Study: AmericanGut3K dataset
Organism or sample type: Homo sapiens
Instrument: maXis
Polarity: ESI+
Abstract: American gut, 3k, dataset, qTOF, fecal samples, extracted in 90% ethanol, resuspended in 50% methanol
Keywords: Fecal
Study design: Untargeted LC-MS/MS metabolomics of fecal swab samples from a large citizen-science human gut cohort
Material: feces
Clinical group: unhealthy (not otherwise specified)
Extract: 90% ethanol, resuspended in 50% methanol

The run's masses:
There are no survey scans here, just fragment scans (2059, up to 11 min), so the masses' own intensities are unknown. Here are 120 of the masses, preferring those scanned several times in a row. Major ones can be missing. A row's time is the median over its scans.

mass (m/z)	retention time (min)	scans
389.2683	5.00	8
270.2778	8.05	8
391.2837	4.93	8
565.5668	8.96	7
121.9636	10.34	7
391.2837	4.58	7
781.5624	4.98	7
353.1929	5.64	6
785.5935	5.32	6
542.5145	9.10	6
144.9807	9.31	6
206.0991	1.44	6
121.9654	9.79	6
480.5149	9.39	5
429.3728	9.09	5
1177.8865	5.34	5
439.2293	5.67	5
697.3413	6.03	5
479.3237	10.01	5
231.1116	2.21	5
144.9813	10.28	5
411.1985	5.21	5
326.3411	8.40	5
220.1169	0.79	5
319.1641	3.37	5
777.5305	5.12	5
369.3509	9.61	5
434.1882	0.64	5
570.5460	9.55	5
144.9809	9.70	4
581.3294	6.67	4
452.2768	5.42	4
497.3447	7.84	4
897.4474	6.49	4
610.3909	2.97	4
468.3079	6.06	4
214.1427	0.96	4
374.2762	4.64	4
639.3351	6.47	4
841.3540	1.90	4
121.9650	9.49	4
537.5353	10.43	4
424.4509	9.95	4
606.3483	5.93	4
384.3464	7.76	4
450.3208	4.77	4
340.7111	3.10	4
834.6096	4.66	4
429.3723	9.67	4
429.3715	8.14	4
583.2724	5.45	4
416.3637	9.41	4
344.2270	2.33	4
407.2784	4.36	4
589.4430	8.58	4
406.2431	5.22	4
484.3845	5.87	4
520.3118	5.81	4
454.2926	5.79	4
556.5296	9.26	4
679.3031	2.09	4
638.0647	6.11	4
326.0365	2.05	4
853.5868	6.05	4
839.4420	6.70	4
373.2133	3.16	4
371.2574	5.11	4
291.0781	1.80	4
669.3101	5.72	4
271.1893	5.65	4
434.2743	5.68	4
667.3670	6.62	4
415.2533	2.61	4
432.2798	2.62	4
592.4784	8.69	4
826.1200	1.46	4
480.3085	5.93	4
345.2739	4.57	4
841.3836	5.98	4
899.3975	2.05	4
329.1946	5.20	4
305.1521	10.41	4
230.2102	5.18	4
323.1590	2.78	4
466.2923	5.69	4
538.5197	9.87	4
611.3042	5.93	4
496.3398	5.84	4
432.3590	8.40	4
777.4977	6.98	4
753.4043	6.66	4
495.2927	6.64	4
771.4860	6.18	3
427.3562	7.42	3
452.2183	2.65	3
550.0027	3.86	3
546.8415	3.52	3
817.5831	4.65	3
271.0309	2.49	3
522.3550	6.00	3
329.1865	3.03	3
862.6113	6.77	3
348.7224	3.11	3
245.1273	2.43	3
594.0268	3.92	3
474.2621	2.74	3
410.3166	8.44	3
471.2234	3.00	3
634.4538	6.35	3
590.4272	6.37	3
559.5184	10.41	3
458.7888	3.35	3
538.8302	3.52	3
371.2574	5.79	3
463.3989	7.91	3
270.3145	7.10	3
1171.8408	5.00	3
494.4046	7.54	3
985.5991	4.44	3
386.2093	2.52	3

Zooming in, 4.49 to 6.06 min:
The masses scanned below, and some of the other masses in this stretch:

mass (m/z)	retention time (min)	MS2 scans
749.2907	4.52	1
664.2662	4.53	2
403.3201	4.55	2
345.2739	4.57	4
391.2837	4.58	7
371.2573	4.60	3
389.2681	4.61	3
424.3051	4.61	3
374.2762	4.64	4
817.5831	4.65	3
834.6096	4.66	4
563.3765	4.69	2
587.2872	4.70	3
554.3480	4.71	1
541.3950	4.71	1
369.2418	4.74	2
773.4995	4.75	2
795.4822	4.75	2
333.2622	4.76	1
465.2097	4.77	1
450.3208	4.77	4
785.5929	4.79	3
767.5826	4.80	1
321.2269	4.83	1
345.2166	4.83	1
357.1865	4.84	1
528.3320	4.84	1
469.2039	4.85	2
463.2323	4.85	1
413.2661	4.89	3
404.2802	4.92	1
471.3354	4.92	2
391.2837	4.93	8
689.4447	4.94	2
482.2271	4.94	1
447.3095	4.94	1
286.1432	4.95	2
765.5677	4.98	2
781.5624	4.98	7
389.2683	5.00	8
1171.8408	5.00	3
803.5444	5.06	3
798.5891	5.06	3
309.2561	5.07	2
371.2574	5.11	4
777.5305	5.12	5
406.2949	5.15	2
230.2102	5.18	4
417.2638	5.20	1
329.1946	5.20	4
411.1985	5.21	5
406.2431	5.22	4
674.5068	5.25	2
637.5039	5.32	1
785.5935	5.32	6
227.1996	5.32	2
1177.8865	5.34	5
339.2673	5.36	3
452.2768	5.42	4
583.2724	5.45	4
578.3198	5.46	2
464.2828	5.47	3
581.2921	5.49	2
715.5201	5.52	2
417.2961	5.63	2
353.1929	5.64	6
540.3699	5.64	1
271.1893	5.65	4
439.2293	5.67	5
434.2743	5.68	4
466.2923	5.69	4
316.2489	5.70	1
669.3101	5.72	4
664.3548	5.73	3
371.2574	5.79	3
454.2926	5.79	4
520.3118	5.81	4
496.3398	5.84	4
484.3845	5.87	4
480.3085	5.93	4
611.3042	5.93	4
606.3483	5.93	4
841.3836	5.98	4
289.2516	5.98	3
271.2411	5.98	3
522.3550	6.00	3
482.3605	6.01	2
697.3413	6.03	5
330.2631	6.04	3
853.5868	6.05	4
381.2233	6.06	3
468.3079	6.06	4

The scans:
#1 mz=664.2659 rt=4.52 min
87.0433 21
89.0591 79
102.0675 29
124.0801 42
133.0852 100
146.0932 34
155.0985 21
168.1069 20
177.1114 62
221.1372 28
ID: Low-mass fragments fit 89.0591 C4H9O2+, 87.0433 C4H7O2+. Often a marker: 89.0591 (polyethylene glycol unit); isomers are possible.

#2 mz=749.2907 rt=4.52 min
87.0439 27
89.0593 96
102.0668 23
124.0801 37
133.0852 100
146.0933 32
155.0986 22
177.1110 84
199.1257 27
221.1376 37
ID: Low-mass fragments fit 89.0593 C4H9O2+, 87.0439 C4H7O2+. Often a marker: 89.0593 (polyethylene glycol unit); isomers are possible.

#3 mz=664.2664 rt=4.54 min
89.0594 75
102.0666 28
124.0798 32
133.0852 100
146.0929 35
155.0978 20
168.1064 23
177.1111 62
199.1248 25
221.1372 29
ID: Low-mass fragments fit 89.0594 C4H9O2+. Often a marker: 89.0594 (polyethylene glycol unit); isomers are possible.

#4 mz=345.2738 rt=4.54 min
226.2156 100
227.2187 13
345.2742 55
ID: Likely CCCCCCCCCCCC(=O)NCCN(CCO)CC(=O)O or a close isomer (C18H36N2O4, [M+H]+). Confidence 0.70. Likely class: Carboxylic acids and derivatives.
Assigned peaks: 226.2156 = C14H28NO+ | 345.2742 = C18H37N2O4+ precursor

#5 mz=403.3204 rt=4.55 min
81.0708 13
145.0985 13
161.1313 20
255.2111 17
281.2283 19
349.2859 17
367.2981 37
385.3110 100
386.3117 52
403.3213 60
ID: The ion is C26H43O3+. A better scan would help confirm this.

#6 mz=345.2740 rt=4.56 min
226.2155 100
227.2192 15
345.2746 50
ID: Likely CCCCCCCCCCCC(=O)NCCN(CCO)CC(=O)O or a close isomer (C18H36N2O4, [M+H]+). Confidence 0.70. Likely class: Carboxylic acids and derivatives.
Assigned peaks: 226.2155 = C14H28NO+ | 345.2746 = C18H37N2O4+ precursor

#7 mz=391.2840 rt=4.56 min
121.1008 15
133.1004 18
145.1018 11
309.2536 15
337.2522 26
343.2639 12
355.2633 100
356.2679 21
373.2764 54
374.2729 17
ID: Tentatively 3a,7k-chenodeoxy-cholic-acid, CC(CCC(=O)O)C1CCC2C3C(=O)CC4CC(O)CCC4(C)C3CCC12C or a related isomer (C24H38O4, [M+H]+). Confidence 0.64. Likely class: Steroids and steroid derivatives.
Ranked candidates: 3a,7k-chenodeoxy-cholic-acid, CC(CCC(=O)O)C1CCC2C3C(=O)CC4CC(O)CCC4(C)C3CCC12C as [M+H]+, p=0.29 | 3beta-Hydroxy-11-oxo-5beta-cholan-24-oic Acid, CC(CCC(=O)O)C1CCC2C3CCC4CC(O)CCC4(C)C3C(=O)CC12C as [M+H]+, p=0.09 | CC(CCC(=O)O)C1CCC2C3CC(=O)C4CC(O)CCC4(C)C3CCC12C as [M+H]+, p=0.08 | 6a,12a-Dihydroxylithocholic acid, CC(CCC(=O)O)C1CCC2C3CC(O)C4CC(O)CCC4(C)C3CC(O)C12C as [M+H-H2O]+, p=0.05 | CC(CCC(=O)O)C1CCC2C3CCC4CCCCC4(C)C3C(=O)C(O)C12C as [M+H]+, p=0.03 | something else, p=0.46
Assigned peaks: 121.1008 = C9H13+ | 133.1004 = C10H13+ | 309.2536 = C23H33+ | 337.2522 = C24H33O+ (3 H2O lost) | 355.2633 = C24H35O2+ (2 H2O lost)

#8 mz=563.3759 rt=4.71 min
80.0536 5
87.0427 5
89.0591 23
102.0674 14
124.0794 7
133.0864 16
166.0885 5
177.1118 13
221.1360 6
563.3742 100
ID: Likely PPG (9), CC(O)COC(C)COC(C)COC(C)COC(C)COC(C)COC(C)COC(C)COC(C)CO (C27H56O10, [M+Na]+). Another ion of the same compound would help confirm this. Confidence 0.74.
Assigned peaks: 87.0427 = C4H7O2+ | 89.0591 = C4H9O2+ from *COC(C)CO | 221.1360 = C10H21O5+ | 563.3742 = C27H56NaO10+ precursor

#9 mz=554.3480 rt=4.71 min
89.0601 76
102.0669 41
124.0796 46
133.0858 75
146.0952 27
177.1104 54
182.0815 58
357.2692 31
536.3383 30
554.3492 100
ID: Low-mass fragments fit 146.0952 C10H12N+, 133.0858 C6H13O3+, 89.0601 C4H9O2+. Often a marker: 133.0858 (polyethylene glycol unit), 89.0601 (polyethylene glycol unit); isomers are possible.

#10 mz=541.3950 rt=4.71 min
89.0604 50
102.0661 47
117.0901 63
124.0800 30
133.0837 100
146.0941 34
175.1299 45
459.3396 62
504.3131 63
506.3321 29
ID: Comes out with scan 8, and together they fit one molecule, C27H56O10, as [M+Na]+ there and [M+H]+ here. The ion is then C27H57O10+.

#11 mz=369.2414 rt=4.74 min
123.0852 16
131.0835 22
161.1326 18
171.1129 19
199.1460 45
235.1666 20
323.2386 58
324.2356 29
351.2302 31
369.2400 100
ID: Ion formula probably C24H33O3+.

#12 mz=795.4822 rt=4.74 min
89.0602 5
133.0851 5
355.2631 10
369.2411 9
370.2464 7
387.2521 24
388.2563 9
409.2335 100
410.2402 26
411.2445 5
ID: Ion formula probably C48H68NaO8+. Confidence 0.77. Likely class: Steroids and steroid derivatives.
Assigned peaks: 355.2631 = C24H35O2+ | 369.2411 = C24H33O3+ | 387.2521 = C24H35O4+

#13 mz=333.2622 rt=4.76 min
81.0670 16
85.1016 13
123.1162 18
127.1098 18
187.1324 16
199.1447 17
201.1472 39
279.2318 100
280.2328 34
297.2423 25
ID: Ion formula probably C18H37O5+. Confidence 0.64.
Ranked candidates for C18H36O5 [M+H]+: 9,10,13-trihydroxystearic acid, CCCCCC(O)CCC(O)C(O)CCCCCCCC(=O)O, p=0.05 | 9,10,12-trihydroxyoctadecanoic acid, CCCCCCC(O)CC(O)C(O)CCCCCCCC(=O)O, p=0.04 | Isophloionolic acid, O=C(O)CCCCCCCC(O)C(O)CCCCCCCCO, p=0.03 | 10,13,16-trihydroxyoctadecanoic acid, CCC(O)CCC(O)CCC(O)CCCCCCCCC(=O)O, p=0.03 | something else, p=0.85
Assigned peaks: 85.1016 = C6H13+ | 123.1162 = C9H15+ | 127.1098 = C8H15O+ | 187.1324 = C10H19O3+ | 201.1472 = C11H21O3+ | 279.2318 = C18H31O2+ (3 H2O lost) | 297.2423 = C18H33O3+ (2 H2O lost)

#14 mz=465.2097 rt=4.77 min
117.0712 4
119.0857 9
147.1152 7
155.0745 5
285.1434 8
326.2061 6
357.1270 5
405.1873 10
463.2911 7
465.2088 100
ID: Ion formula probably C22H34NaO9+. A better scan would help confirm this.

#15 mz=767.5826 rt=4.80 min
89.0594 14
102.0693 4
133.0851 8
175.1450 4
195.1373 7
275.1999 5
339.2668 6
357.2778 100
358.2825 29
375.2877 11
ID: C48H79O7+; most likely C48H78O7 as [M+H]+. No structure assigned. Confidence 0.87. Likely class: Steroids and steroid derivatives.
Ranked candidates for C48H78O7 [M+H]+: CC(CCC(=O)OC1CCC2(C)C(C1)CC(O)C1C2CCC2(C)C(C(C)CCC(=O)O)CCC12)C1CCC2C3C(O)CC4CC(O)CCC4(C)C3CCC12C, p=0.12 | CC(CCC(=O)OC1CCC2(C)C(CCC3C2CC(O)C2(C)C(C(C)CCC(=O)O)CCC32)C1)C1CCC2C3CCC4CC(O)CCC4(C)C3CC(O)C12C, p=0.08 | CC(CCC(=O)O)C1CCC2C3C(O)CC4CC(OC(=O)CCC(C)C5CCC6C7CCC8CC(O)CCC8(C)C7CC(O)C56C)CCC4(C)C3CCC12C, p=0.03 | CC(CCC(=O)OC1CCC2(C)C(C1)CC(O)C1C2CCC2(C)C(C(C)CCC(=O)O)CCC12)C1CCC2C3CC(O)C4CC(O)CCC4(C)C3CCC12C, p=0.03 | CC(CCC(=O)OC1CC2CC(O)CCC2(C)C2CCC3(C)C(C(C)CCC(=O)O)CCC3C12)C1CCC2C3C(O)CC4CC(O)CCC4(C)C3CCC12C, p=0.03 | something else, p=0.71
Assigned peaks: 195.1373 = C12H19O2+ | 275.1999 = C18H27O2+ | 339.2668 = C24H35O+ | 357.2778 = C24H37O2+ | 375.2877 = C24H39O3+

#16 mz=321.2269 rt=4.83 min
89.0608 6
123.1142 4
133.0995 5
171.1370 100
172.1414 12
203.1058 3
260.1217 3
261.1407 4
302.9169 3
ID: Likely 2-[2-[2-(2-hydroxyethoxy)ethoxy]ethoxy]ethyl octanoate, CCCCCCCC(=O)OCCOCCOCCOCCO (C16H32O6, [M+H]+). Confidence 0.74. Likely class: Fatty Acyls. A better scan would help confirm this.
Ranked candidates for C16H32O6 [M+H]+: 2-[2-[2-(2-hydroxyethoxy)ethoxy]ethoxy]ethyl octanoate, CCCCCCCC(=O)OCCOCCOCCOCCO, p=0.74 | something else, p=0.26
Assigned peaks: 133.0995 = C10H13+ | 171.1370 = C10H19O2+ from *CCOC(=O)CCCCCCC

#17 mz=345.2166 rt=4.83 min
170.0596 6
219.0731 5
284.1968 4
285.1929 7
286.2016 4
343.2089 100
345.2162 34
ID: Ion formula probably C20H29N2O3+. A better scan would help confirm this. Some main peaks are unassigned, so the spectrum may be mixed.

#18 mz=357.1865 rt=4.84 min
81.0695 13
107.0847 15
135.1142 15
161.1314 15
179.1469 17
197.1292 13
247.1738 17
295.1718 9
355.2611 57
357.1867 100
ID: Ion formula probably C16H30NaO7+. May be an in-source fragment.

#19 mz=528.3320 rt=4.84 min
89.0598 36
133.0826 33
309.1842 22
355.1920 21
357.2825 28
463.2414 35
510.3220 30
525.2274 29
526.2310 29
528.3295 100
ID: The ion is C31H46NO6+. A better scan would help confirm this.

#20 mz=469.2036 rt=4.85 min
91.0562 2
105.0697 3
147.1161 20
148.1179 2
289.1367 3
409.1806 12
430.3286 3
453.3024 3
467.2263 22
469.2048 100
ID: Ion formula probably C21H34NaO10+. A better scan would help confirm this.

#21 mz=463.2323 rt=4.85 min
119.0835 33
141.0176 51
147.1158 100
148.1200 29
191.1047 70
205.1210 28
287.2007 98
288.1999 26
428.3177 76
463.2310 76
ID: Ion formula probably C25H35O8+. Confidence 0.55.
Assigned peaks: 141.0176 = C6H5O4+ | 147.1158 = C11H15+ | 191.1047 = C12H15O2+ | 205.1210 = C13H17O2+ | 287.2007 = C19H27O2+ | 463.2310 = C25H35O8+ precursor

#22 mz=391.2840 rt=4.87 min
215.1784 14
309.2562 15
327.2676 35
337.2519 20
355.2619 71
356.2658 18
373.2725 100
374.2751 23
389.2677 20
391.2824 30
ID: C24H38O4, [M+H]+: 12-Ketolithocholic acid or an isomer (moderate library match). CC(CCC(=O)O)C1CCC2C3CCC4CC(O)CCC4(C)C3CC(=O)C12C. Compound class: Lipids and lipid-like molecules / Steroids and steroid derivatives.
Assigned peaks: 215.1784 = C16H23+ | 309.2562 = C23H33+ | 327.2676 = C23H35O+ (CH2O2 + H2O lost) | 337.2519 = C24H33O+ (3 H2O lost) | 355.2619 = C24H35O2+ (2 H2O lost) | 373.2725 = C24H37O3+ (H2O lost) | 391.2824 = C24H39O4+ precursor

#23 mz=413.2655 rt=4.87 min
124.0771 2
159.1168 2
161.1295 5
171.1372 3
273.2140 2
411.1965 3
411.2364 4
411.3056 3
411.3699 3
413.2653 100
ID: Appears at about the same time as scan 22, and together they fit one molecule, C24H38O4, as [M+H]+ there and [M+Na]+ here. So this ion is probably C24H38NaO4+.

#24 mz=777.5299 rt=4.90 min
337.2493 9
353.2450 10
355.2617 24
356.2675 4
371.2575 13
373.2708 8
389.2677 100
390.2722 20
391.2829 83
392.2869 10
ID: Ion formula probably C48H73O8+. Another ion of the same compound would help confirm this. Confidence 0.72.
Assigned peaks: 337.2493 = C24H33O+ | 353.2450 = C24H33O2+ | 355.2617 = C24H35O2+ | 371.2575 = C24H35O3+ | 373.2708 = C24H37O3+ | 389.2677 = C24H37O4+ | 391.2829 = C24H39O4+

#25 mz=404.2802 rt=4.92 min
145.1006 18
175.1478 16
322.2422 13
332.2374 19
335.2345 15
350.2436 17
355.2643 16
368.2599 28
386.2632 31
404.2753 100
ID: Ion formula probably C24H38NO4+. A better scan would help confirm this.

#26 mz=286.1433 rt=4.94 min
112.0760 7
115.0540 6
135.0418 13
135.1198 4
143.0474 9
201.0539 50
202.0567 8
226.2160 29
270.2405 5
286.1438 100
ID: Tentatively Piperine, O=C(C=CC=Cc1ccc2c(c1)OCO2)N1CCCCC1 (C17H19NO3, [M+H]+). Confidence 0.56. Likely class: Benzodioxoles.
Ranked candidates for C17H19NO3 [M+H]+: Piperine, O=C(C=CC=Cc1ccc2c(c1)OCO2)N1CCCCC1, p=0.56 | CC1CCCN1C(=O)C=CC=Cc1ccc2c(c1)OCO2, p=0.04 | something else, p=0.40
Assigned peaks: 112.0760 = C6H10NO+ | 115.0540 = C9H7+ | 143.0474 = C10H7O+ | 201.0539 = C12H9O3+ (C5H11N lost) | 286.1438 = C17H20NO3+ precursor

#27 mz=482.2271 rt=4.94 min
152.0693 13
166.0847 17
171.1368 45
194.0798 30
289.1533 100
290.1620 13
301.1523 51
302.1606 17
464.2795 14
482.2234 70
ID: Losses from the precursor: C6H12O6 to 302.1606. Formula candidates: C26H32N3O6+, score 0.12.

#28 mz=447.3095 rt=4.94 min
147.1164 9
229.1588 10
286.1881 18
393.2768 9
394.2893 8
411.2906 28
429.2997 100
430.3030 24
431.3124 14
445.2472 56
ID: The ion is C27H43O5+.

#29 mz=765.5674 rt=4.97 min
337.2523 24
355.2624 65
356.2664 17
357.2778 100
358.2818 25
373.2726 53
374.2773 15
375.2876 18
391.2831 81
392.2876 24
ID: Ion formula probably C48H77O7+. Confidence 0.76.
Assigned peaks: 337.2523 = C24H33O+ | 355.2624 = C24H35O2+ | 357.2778 = C24H37O2+ | 373.2726 = C24H37O3+ | 375.2876 = C24H39O3+ | 391.2831 = C24H39O4+

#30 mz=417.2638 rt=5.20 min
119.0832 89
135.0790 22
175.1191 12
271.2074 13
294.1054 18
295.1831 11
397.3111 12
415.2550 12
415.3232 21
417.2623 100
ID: Unknown.

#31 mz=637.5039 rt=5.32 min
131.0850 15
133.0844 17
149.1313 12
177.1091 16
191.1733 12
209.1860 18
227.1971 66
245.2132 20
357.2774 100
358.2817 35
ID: Low-mass fragments fit 149.1313 C11H17+, 131.0850 C10H11+.

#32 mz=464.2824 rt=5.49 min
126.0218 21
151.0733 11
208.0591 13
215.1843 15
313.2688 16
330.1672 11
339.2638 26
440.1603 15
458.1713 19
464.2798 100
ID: The ion is C26H42NO4S+. A better scan would help confirm this.

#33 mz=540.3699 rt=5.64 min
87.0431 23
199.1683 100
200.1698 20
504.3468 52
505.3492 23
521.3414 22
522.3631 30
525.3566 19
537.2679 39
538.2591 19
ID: The ion is C33H50NO5+. A better scan would help confirm this.

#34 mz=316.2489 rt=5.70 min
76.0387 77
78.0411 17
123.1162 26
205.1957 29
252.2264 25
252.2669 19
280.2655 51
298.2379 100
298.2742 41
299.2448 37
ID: The ion is C17H34NO4+.

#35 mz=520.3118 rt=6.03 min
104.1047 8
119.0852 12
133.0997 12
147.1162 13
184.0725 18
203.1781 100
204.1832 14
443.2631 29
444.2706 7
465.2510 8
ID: The ion is C25H46NO10+. A better scan would help confirm this. Confidence 0.93.
Assigned peaks: 119.0852 = C9H11+ | 133.0997 = C10H13+ | 147.1162 = C11H15+ | 203.1781 = C15H23+ | 443.2631 = C23H39O8+ (C2H7NO2 lost)

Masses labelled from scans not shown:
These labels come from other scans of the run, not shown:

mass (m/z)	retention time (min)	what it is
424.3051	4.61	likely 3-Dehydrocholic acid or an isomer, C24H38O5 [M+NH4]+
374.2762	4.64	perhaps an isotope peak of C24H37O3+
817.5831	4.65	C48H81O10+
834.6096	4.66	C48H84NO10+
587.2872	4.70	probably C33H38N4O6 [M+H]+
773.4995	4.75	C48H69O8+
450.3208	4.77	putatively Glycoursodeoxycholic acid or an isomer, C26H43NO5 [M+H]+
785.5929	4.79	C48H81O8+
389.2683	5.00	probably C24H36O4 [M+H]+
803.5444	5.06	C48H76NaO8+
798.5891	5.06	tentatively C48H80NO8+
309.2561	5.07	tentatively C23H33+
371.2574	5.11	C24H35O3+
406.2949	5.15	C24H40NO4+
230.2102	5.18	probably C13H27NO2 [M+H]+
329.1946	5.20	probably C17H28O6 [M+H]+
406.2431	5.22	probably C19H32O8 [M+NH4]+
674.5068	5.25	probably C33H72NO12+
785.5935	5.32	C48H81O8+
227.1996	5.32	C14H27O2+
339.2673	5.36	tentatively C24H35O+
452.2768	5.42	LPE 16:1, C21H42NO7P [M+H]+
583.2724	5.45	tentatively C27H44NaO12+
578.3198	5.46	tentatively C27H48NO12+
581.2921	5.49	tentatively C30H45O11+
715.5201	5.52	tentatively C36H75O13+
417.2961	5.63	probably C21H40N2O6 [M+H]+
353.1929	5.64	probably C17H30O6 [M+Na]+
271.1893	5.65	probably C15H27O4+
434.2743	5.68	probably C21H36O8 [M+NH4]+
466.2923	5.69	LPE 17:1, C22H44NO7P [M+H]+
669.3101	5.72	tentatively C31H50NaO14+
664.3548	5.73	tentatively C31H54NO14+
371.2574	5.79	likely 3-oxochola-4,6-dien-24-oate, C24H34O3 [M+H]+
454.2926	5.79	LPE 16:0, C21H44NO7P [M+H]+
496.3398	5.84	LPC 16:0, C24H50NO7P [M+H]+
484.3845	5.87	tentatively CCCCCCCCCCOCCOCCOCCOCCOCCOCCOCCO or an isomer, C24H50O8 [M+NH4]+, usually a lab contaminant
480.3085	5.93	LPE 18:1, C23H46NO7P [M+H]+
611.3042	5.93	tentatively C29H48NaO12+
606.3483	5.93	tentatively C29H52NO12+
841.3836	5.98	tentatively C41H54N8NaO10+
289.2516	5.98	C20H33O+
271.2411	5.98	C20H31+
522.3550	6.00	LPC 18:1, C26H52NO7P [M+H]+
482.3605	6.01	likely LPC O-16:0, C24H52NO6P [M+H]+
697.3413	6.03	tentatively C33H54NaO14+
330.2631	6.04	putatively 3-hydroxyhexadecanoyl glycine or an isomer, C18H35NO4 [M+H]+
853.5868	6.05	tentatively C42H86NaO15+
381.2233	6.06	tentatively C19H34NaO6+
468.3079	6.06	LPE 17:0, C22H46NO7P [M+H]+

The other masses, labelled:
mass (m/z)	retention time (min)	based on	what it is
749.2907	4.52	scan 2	unassigned
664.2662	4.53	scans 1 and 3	unassigned
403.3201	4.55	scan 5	probably C26H43O3+
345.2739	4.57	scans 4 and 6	likely CCCCCCCCCCCC(=O)NCCN(CCO)CC(=O)O or an isomer, C18H36N2O4 [M+H]+, usually a lab contaminant
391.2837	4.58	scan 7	tentatively 3a,7k-chenodeoxy-cholic-acid or an isomer, C24H38O4 [M+H]+
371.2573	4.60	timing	probably [M+H-2H2O]+ of the molecule that gives 424.3051 (likely 3-Dehydrocholic acid or an isomer)
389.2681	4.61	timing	probably [M+H-H2O]+ of the molecule that gives 424.3051 (likely 3-Dehydrocholic acid or an isomer)
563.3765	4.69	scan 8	likely PPG (9), C27H56O10 [M+Na]+, usually a lab contaminant
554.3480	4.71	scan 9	unassigned
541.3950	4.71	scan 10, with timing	probably [M+H]+ of the molecule that gives 563.3765 (likely PPG (9)), usually a lab contaminant
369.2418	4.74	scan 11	tentatively C24H33O3+
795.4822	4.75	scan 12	tentatively C48H68NaO8+
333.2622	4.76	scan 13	tentatively C18H37O5+
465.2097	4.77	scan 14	tentatively C22H34NaO9+
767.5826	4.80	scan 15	probably C48H78O7 [M+H]+
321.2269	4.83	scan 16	likely 2-[2-[2-(2-hydroxyethoxy)ethoxy]ethoxy]ethyl octanoate, C16H32O6 [M+H]+, usually a lab contaminant
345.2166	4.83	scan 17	tentatively C20H29N2O3+ (the spectrum may be mixed)
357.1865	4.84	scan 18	tentatively C16H30NaO7+
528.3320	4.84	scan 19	probably C31H46NO6+
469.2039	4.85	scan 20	tentatively C21H34NaO10+
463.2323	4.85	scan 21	tentatively C25H35O8+
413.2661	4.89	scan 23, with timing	probably [M+Na]+ of the molecule that gives 391.2837 (tentatively 12-Ketolithocholic acid or an isomer)
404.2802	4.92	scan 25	tentatively C24H38NO4+
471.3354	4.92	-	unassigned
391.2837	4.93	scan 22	tentatively 12-Ketolithocholic acid or an isomer, C24H38O4 [M+H]+
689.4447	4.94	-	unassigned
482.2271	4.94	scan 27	unassigned
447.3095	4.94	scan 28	probably C27H43O5+
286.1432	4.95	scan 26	tentatively Piperine, C17H19NO3 [M+H]+
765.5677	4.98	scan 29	tentatively C48H77O7+
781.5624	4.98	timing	probably [2M+H]+ of the molecule that gives 391.2837 (tentatively 12-Ketolithocholic acid or an isomer)
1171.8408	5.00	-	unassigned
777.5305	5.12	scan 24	tentatively C48H73O8+
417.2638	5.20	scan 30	unassigned
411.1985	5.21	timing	probably [M+Na]+ of the molecule that gives 406.2431 (C19H32O8)
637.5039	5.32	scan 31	unassigned
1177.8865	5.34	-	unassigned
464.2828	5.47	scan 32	probably C26H42NO4S+
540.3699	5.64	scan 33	probably C33H50NO5+
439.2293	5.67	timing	probably [M+Na]+ of the molecule that gives 434.2743 (C21H36O8)
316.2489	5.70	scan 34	probably C17H34NO4+
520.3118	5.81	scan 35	probably C25H46NO10+

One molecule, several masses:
- At 4.61 min, 3 masses probably come from one molecule, likely 3-Dehydrocholic acid or an isomer (C24H38O5): 424.3051 [M+NH4]+, 389.2681 [M+H-H2O]+ and 371.2573 [M+H-2H2O]+.
- At 4.69 min, 2 masses probably come from one molecule, likely PPG (9) (C27H56O10), usually a lab contaminant: 563.3765 [M+Na]+ and 541.3950 [M+H]+.
- At 4.93 min, 3 masses probably come from one molecule, tentatively 12-Ketolithocholic acid or an isomer (C24H38O4): 391.2837 [M+H]+, 413.2661 [M+Na]+ and 781.5624 [2M+H]+.
- At 5.22 min, 2 masses probably come from one molecule, C19H32O8: 406.2431 [M+NH4]+ and 411.1985 [M+Na]+.
- At 5.68 min, 2 masses probably come from one molecule, C21H36O8: 434.2743 [M+NH4]+ and 439.2293 [M+Na]+.